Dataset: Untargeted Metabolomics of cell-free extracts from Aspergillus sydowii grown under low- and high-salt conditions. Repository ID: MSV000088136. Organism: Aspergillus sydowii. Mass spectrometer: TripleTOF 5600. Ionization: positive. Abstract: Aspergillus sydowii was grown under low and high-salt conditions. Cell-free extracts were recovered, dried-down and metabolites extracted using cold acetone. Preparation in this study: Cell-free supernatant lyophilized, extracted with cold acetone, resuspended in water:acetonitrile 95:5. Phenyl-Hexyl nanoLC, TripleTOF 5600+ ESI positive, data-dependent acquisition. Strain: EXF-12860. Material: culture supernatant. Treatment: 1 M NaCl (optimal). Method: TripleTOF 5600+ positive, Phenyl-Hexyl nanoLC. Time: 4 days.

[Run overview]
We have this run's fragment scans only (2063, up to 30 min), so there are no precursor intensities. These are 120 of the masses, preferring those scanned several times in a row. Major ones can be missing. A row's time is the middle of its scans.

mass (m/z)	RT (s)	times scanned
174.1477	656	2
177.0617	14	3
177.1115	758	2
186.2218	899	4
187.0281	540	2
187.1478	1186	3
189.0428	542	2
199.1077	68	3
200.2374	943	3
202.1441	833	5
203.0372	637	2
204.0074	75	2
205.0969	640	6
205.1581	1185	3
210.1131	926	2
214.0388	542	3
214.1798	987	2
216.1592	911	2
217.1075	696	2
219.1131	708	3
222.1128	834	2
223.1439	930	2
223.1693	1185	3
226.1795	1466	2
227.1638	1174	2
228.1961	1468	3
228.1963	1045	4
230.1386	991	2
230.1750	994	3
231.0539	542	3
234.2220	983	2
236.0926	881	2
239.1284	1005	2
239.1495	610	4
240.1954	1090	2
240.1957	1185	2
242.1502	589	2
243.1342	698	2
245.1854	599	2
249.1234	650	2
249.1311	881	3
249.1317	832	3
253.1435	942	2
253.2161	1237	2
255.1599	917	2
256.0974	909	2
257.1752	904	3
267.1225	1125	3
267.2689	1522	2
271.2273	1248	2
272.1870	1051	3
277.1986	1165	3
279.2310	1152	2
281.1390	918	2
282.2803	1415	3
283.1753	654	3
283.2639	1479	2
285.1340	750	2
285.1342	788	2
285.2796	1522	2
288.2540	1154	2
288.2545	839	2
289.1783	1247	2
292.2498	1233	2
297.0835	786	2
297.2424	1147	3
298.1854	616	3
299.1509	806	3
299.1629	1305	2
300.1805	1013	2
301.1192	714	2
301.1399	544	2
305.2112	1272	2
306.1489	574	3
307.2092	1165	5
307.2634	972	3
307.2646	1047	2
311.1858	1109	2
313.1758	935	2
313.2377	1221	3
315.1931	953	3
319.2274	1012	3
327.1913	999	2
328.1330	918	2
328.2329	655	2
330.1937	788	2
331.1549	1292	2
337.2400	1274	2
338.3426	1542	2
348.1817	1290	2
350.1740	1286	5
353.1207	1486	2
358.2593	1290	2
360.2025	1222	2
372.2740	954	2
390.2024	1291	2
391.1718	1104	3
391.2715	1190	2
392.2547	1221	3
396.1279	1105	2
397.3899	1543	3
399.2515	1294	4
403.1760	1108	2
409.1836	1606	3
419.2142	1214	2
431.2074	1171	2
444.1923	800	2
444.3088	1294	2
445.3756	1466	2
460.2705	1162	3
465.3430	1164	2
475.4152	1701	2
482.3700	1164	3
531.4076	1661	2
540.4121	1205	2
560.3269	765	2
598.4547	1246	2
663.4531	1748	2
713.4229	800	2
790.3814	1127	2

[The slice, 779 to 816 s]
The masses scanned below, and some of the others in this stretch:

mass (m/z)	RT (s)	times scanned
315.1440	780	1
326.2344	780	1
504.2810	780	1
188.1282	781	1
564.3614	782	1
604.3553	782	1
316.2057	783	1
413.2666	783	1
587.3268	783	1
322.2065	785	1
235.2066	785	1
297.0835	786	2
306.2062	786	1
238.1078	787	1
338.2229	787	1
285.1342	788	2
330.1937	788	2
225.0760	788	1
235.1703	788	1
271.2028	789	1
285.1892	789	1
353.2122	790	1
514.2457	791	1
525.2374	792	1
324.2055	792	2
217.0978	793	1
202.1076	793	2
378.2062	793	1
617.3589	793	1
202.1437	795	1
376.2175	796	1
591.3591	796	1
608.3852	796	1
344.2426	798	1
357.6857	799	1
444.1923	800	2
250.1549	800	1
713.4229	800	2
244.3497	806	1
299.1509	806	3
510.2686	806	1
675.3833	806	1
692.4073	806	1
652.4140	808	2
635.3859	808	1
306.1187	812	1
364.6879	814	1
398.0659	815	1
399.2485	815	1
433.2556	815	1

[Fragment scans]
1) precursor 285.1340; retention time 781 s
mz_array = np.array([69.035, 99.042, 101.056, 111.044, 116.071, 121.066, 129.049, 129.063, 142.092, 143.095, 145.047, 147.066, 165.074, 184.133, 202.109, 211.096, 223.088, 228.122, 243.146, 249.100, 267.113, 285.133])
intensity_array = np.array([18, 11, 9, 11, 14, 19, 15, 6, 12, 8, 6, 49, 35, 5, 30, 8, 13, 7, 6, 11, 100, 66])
Best ion formula, uncertain: C14H21O6+. This scan alone may not settle the call. Some main peaks are unassigned, so the spectrum may be mixed.

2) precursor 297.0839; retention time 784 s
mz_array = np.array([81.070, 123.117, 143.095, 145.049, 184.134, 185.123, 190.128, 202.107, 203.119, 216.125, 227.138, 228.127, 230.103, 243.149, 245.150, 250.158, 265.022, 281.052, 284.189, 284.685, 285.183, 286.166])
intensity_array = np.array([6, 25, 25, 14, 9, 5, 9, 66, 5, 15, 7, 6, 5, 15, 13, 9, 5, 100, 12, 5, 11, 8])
Probably not a sample metabolite as such: magnesium adduct ion, MgC12H17O7+. Confidence 0.52.

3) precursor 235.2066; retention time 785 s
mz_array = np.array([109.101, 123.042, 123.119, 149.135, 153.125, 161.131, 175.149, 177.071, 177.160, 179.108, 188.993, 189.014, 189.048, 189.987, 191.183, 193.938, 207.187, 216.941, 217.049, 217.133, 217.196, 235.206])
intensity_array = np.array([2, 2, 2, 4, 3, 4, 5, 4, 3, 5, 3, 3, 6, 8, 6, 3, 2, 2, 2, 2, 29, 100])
The ion is C16H27O+.

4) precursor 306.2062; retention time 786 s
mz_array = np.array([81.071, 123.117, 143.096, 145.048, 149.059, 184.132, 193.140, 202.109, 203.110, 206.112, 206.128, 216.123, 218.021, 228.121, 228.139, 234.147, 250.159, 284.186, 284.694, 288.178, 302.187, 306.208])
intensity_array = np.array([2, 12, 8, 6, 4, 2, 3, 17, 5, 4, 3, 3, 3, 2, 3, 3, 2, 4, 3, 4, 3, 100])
Best ion formula, uncertain: C18H28NO3+.

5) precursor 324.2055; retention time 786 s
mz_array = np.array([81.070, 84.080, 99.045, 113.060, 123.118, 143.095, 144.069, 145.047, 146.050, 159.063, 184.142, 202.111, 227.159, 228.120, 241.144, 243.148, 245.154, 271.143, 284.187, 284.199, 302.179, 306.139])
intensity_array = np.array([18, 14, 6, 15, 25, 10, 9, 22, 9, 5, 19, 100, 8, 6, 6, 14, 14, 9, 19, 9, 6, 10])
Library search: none. No formula scored well. Small ions: 123.118 C9H15+, 84.080 C5H10N+, 81.070 C6H9+.

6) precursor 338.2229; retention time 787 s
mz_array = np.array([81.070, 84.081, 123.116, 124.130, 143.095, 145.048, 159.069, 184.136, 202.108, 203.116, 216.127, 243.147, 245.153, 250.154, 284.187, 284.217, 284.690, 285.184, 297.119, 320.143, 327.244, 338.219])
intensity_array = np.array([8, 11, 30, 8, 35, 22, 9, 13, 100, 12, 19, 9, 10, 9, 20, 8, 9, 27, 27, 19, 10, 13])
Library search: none. No formula scored well. Small ions: 84.081 C5H10N+, 81.070 C6H9+.

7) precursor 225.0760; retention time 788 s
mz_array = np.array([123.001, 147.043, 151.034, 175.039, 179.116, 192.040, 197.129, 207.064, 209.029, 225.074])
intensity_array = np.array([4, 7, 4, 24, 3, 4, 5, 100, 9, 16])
[M+H]+ of C11H12O5, probably Sinapic acid, COc1cc(C=CC(=O)O)cc(OC)c1O. Confidence 0.88. Class: Cinnamic acids and derivatives.
Structure candidates for C11H12O5 [M+H]+, most likely first:
Sinapic acid, COc1cc(C=CC(=O)O)cc(OC)c1O, p=0.88
none of these, p=0.12
Fragment ions:
147.043 C9H7O2+ coumaroyl acylium
175.039 C10H7O3+
207.064 C11H11O4+
225.074 C11H13O5+ (precursor)

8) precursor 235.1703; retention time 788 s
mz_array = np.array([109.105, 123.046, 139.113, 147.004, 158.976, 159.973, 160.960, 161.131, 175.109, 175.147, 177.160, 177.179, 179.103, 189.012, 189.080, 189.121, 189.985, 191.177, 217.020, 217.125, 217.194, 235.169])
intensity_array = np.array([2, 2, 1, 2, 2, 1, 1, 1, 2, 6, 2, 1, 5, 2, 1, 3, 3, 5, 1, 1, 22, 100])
Best ion formula, uncertain: C15H23O2+.

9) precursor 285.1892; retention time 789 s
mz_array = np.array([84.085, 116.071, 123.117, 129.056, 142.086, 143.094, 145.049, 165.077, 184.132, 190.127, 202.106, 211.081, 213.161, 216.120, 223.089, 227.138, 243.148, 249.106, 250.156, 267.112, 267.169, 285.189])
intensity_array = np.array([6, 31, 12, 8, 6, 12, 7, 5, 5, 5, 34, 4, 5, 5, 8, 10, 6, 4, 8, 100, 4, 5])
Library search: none. No formula scored well. Small ions: 123.117 C9H15+, 116.071 C5H10NO2+.

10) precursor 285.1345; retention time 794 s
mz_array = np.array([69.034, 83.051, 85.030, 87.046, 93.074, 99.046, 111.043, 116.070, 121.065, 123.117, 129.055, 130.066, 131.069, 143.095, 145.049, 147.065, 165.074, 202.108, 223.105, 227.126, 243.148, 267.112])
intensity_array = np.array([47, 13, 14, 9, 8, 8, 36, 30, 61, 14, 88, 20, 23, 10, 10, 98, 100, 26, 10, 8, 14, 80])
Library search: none. No formula scored well. Small ions: 130.066 C9H8N+, 123.117 C9H15+, 116.070 C5H10NO2+, 85.030 C4H5O2+, 69.034 C4H5O+. Often a marker: 130.066 (indole methylene); isomers are possible.

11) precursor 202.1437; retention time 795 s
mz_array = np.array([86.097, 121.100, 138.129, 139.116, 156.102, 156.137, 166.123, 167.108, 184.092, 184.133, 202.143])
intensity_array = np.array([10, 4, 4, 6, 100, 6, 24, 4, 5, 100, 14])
Likely formula C10H19NO3 ([M+H]+, ion C10H20NO3+). Confidence 0.87.
Structure candidates for C10H19NO3 [M+H]+, most likely first:
4-amino-5-oxodecanoic acid, CCCCCC(=O)C(N)CCC(=O)O, p=0.24
8(S)-Amino-2(R)-methyl-7-oxononanoic acid, CC(N)C(=O)CCCCC(C)C(=O)O, p=0.04
none of these, p=0.72
Fragment ions:
86.097 C5H12N+
138.129 C9H16N+
156.102 C8H14NO2+
166.123 C10H16NO+
184.133 C10H18NO2+
202.143 C10H20NO3+ (precursor)

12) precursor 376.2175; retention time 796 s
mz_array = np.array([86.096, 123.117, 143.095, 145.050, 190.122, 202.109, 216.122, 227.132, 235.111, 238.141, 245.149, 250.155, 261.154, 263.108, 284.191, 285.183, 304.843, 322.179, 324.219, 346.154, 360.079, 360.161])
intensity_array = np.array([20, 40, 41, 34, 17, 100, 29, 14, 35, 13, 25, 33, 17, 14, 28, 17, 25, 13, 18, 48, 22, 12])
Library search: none. No formula scored well. Small ions: 123.117 C9H15+, 86.096 C5H12N+. Often a marker: 86.096 (leucine or isoleucine immonium); isomers are possible.

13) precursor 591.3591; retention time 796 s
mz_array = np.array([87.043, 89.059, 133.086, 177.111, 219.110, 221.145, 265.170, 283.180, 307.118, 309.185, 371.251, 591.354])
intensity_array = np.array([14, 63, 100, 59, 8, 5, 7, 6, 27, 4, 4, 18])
[M+H]+ of C26H54O14. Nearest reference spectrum HO-PEG13-OH, OCCOCCOCCOCCOCCOCCOCCOCCOCCOCCOCCOCCOCCO; the fit is partial, so an isomer is as likely.
Fragment ions:
87.043 C4H7O2+
89.059 C4H9O2+
133.086 C6H13O3+
177.111 C8H17O4+
591.354 C26H55O14+ (precursor)

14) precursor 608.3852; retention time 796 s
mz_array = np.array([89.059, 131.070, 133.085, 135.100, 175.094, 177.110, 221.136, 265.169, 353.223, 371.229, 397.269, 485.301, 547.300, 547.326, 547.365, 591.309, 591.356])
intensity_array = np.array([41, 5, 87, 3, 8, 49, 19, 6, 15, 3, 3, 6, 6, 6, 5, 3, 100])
Comes out with scan 13, and together they fit one molecule, C26H54O14, as [M+H]+ there and [M+NH4]+ here. [M+NH4]+ of C26H54O14, probably HO-PEG13-OH, OCCOCCOCCOCCOCCOCCOCCOCCOCCOCCOCCOCCOCCO. Confidence 0.84. Class: Organooxygen compounds.
Structure candidates for C26H54O14 [M+NH4]+, most likely first:
HO-PEG13-OH, OCCOCCOCCOCCOCCOCCOCCOCCOCCOCCOCCOCCOCCO, p=0.84
none of these, p=0.16
Fragment ions:
89.059 C4H9O2+
131.070 C6H11O3+
133.085 C6H13O3+
591.356 C26H55O14+

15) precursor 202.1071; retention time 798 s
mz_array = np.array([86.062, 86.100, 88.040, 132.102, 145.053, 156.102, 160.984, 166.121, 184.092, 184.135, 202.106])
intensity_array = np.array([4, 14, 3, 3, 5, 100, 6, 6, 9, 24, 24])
Likely formula C9H15NO4 ([M+H]+, ion C9H16NO4+). Confidence 0.83. Class: Carboxylic acids and derivatives. This scan alone may not settle the call.
Fragment ions:
156.102 C8H14NO2+
202.106 C9H16NO4+ (precursor)

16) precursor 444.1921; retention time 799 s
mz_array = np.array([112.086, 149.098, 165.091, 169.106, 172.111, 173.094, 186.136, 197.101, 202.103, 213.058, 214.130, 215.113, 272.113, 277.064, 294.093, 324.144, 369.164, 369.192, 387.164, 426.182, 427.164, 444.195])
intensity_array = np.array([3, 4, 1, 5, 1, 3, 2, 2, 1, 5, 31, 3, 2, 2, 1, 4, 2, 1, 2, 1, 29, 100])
Likely formula C18H29N5O6S ([M+H]+, ion C18H30N5O6S+). Confidence 0.98. Class: Carboxylic acids and derivatives.
Fragment ions:
112.086 C5H10N3+
165.091 C10H13O2+
169.106 C10H17S+
186.136 C7H16N5O+
213.058 C10H13O3S+
214.130 C8H16N5O2+
215.113 C8H15N4O3+
272.113 C12H18NO6+
427.164 C18H27N4O6S+
444.195 C18H30N5O6S+ (precursor)

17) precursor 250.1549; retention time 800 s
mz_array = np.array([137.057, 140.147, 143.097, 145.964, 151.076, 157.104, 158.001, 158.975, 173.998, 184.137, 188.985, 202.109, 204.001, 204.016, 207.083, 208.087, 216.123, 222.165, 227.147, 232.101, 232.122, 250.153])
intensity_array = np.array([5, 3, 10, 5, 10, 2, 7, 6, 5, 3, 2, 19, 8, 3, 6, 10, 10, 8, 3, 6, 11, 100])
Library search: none. No formula scored well.

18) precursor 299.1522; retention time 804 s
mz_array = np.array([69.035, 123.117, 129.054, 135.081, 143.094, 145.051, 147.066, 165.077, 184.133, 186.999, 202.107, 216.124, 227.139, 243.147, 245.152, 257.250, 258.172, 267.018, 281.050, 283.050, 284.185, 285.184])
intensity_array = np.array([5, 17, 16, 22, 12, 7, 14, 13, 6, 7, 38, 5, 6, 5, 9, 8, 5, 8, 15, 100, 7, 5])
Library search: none. No formula scored well. Small ions: 123.117 C9H15+, 69.035 C4H5O+.

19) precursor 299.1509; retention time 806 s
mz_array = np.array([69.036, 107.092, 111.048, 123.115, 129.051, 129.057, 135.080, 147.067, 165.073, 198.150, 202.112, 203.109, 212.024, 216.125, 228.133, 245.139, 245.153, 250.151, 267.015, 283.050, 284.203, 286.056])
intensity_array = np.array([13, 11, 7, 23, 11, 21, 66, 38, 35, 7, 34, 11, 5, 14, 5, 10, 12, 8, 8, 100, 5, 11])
Best ion formula, uncertain: C15H23O6+. This scan alone may not settle the call. Some main peaks are unassigned, so the spectrum may be mixed.

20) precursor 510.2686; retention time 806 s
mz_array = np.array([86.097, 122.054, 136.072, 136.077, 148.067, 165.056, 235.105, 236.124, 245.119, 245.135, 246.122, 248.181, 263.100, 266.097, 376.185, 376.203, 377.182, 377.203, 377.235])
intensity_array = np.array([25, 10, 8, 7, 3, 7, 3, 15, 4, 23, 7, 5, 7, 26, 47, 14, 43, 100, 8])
Best ion formula, uncertain: C24H37N4O8+. What was isolated is the M+1 isotope of that ion. Confidence 0.67.

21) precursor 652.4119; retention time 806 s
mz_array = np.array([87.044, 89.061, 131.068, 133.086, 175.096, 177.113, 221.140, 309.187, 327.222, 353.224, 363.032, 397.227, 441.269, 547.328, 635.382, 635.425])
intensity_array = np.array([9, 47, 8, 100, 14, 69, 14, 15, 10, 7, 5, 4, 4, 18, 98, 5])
Tentative: HO-PEG14-OH (C28H58O15, [M+NH4]+), OCCOCCOCCOCCOCCOCCOCCOCCOCCOCCOCCOCCOCCOCCO, or a close isomer.
Fragment ions:
87.044 C4H7O2+
89.061 C4H9O2+
133.086 C6H13O3+
175.096 C8H15O4+
177.113 C8H17O4+
221.140 C10H21O5+

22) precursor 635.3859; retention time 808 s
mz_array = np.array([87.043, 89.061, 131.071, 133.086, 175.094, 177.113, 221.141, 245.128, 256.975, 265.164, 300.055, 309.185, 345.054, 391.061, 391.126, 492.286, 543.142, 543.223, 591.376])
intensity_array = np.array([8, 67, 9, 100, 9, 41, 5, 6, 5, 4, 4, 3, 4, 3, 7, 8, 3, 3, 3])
Elutes with scan 21, and the two masses fit one molecule, C28H58O15, as [M+NH4]+ there and [M+H]+ here. [M+H]+ of C28H58O15; best candidate, uncertain: HO-PEG14-OH, OCCOCCOCCOCCOCCOCCOCCOCCOCCOCCOCCOCCOCCOCCO. Confidence 0.64. Class: Organooxygen compounds.
Structure candidates for C28H58O15 [M+H]+, most likely first:
HO-PEG14-OH, OCCOCCOCCOCCOCCOCCOCCOCCOCCOCCOCCOCCOCCOCCO, p=0.64
none of these, p=0.36
Fragment ions:
87.043 C4H7O2+
89.061 C4H9O2+
131.071 C6H11O3+
133.086 C6H13O3+
177.113 C8H17O4+

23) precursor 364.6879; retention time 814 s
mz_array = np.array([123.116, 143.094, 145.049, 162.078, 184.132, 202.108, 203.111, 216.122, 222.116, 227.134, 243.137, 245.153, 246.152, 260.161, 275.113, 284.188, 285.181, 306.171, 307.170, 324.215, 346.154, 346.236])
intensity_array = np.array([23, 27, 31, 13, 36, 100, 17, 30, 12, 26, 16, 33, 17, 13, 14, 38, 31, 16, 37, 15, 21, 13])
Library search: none. No formula scored well.

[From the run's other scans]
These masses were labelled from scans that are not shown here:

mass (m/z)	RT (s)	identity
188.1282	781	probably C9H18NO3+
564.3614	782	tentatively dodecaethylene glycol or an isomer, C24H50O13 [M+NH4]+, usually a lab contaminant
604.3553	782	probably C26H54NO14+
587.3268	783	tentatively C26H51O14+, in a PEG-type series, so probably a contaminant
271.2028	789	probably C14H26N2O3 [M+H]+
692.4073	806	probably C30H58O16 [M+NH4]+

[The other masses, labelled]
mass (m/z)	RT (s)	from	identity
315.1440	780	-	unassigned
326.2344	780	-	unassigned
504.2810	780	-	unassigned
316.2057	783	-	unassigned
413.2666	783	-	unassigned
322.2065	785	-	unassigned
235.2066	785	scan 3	probably C16H27O+
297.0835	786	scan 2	probably a magnesium adduct ion
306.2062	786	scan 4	tentatively C18H28NO3+
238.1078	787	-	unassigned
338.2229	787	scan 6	unassigned
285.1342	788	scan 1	tentatively C14H21O6+ (the spectrum may be mixed)
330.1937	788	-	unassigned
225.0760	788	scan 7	likely Sinapic acid, C11H12O5 [M+H]+
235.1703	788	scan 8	tentatively C15H23O2+
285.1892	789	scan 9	unassigned
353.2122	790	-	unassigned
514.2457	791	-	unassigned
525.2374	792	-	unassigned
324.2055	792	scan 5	unassigned
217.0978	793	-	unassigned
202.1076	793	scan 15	probably C9H15NO4 [M+H]+
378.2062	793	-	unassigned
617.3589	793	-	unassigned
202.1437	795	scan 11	probably C10H19NO3 [M+H]+
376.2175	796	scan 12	unassigned
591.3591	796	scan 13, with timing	probably [M+H]+ of the molecule that gives 608.3852 (likely HO-PEG13-OH), usually a lab contaminant
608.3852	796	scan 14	likely HO-PEG13-OH, C26H54O14 [M+NH4]+, usually a lab contaminant
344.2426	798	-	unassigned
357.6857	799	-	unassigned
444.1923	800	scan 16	probably C18H29N5O6S [M+H]+
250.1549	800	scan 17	unassigned
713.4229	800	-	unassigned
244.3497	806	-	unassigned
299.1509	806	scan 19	tentatively C15H23O6+ (the spectrum may be mixed)
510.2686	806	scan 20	perhaps an isotope peak of C24H37N4O8+
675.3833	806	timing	probably [M+H]+ of the molecule that gives 692.4073 (C30H58O16)
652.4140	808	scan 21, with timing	probably [M+NH4]+ of the molecule that gives 635.3859 (tentatively HO-PEG14-OH), usually a lab contaminant
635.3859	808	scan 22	tentatively HO-PEG14-OH, C28H58O15 [M+H]+, usually a lab contaminant
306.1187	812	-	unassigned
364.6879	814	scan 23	unassigned
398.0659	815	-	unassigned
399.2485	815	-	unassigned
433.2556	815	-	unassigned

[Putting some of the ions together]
- At 796 s, 2 masses probably come from one molecule, likely HO-PEG13-OH (C26H54O14), usually a lab contaminant: 608.3852 [M+NH4]+ and 591.3591 [M+H]+.
- At 806 s, 2 masses probably come from one molecule, C30H58O16: 692.4073 [M+NH4]+ and 675.3833 [M+H]+.
- At 808 s, 2 masses probably come from one molecule, tentatively HO-PEG14-OH (C28H58O15), usually a lab contaminant: 635.3859 [M+H]+ and 652.4140 [M+NH4]+.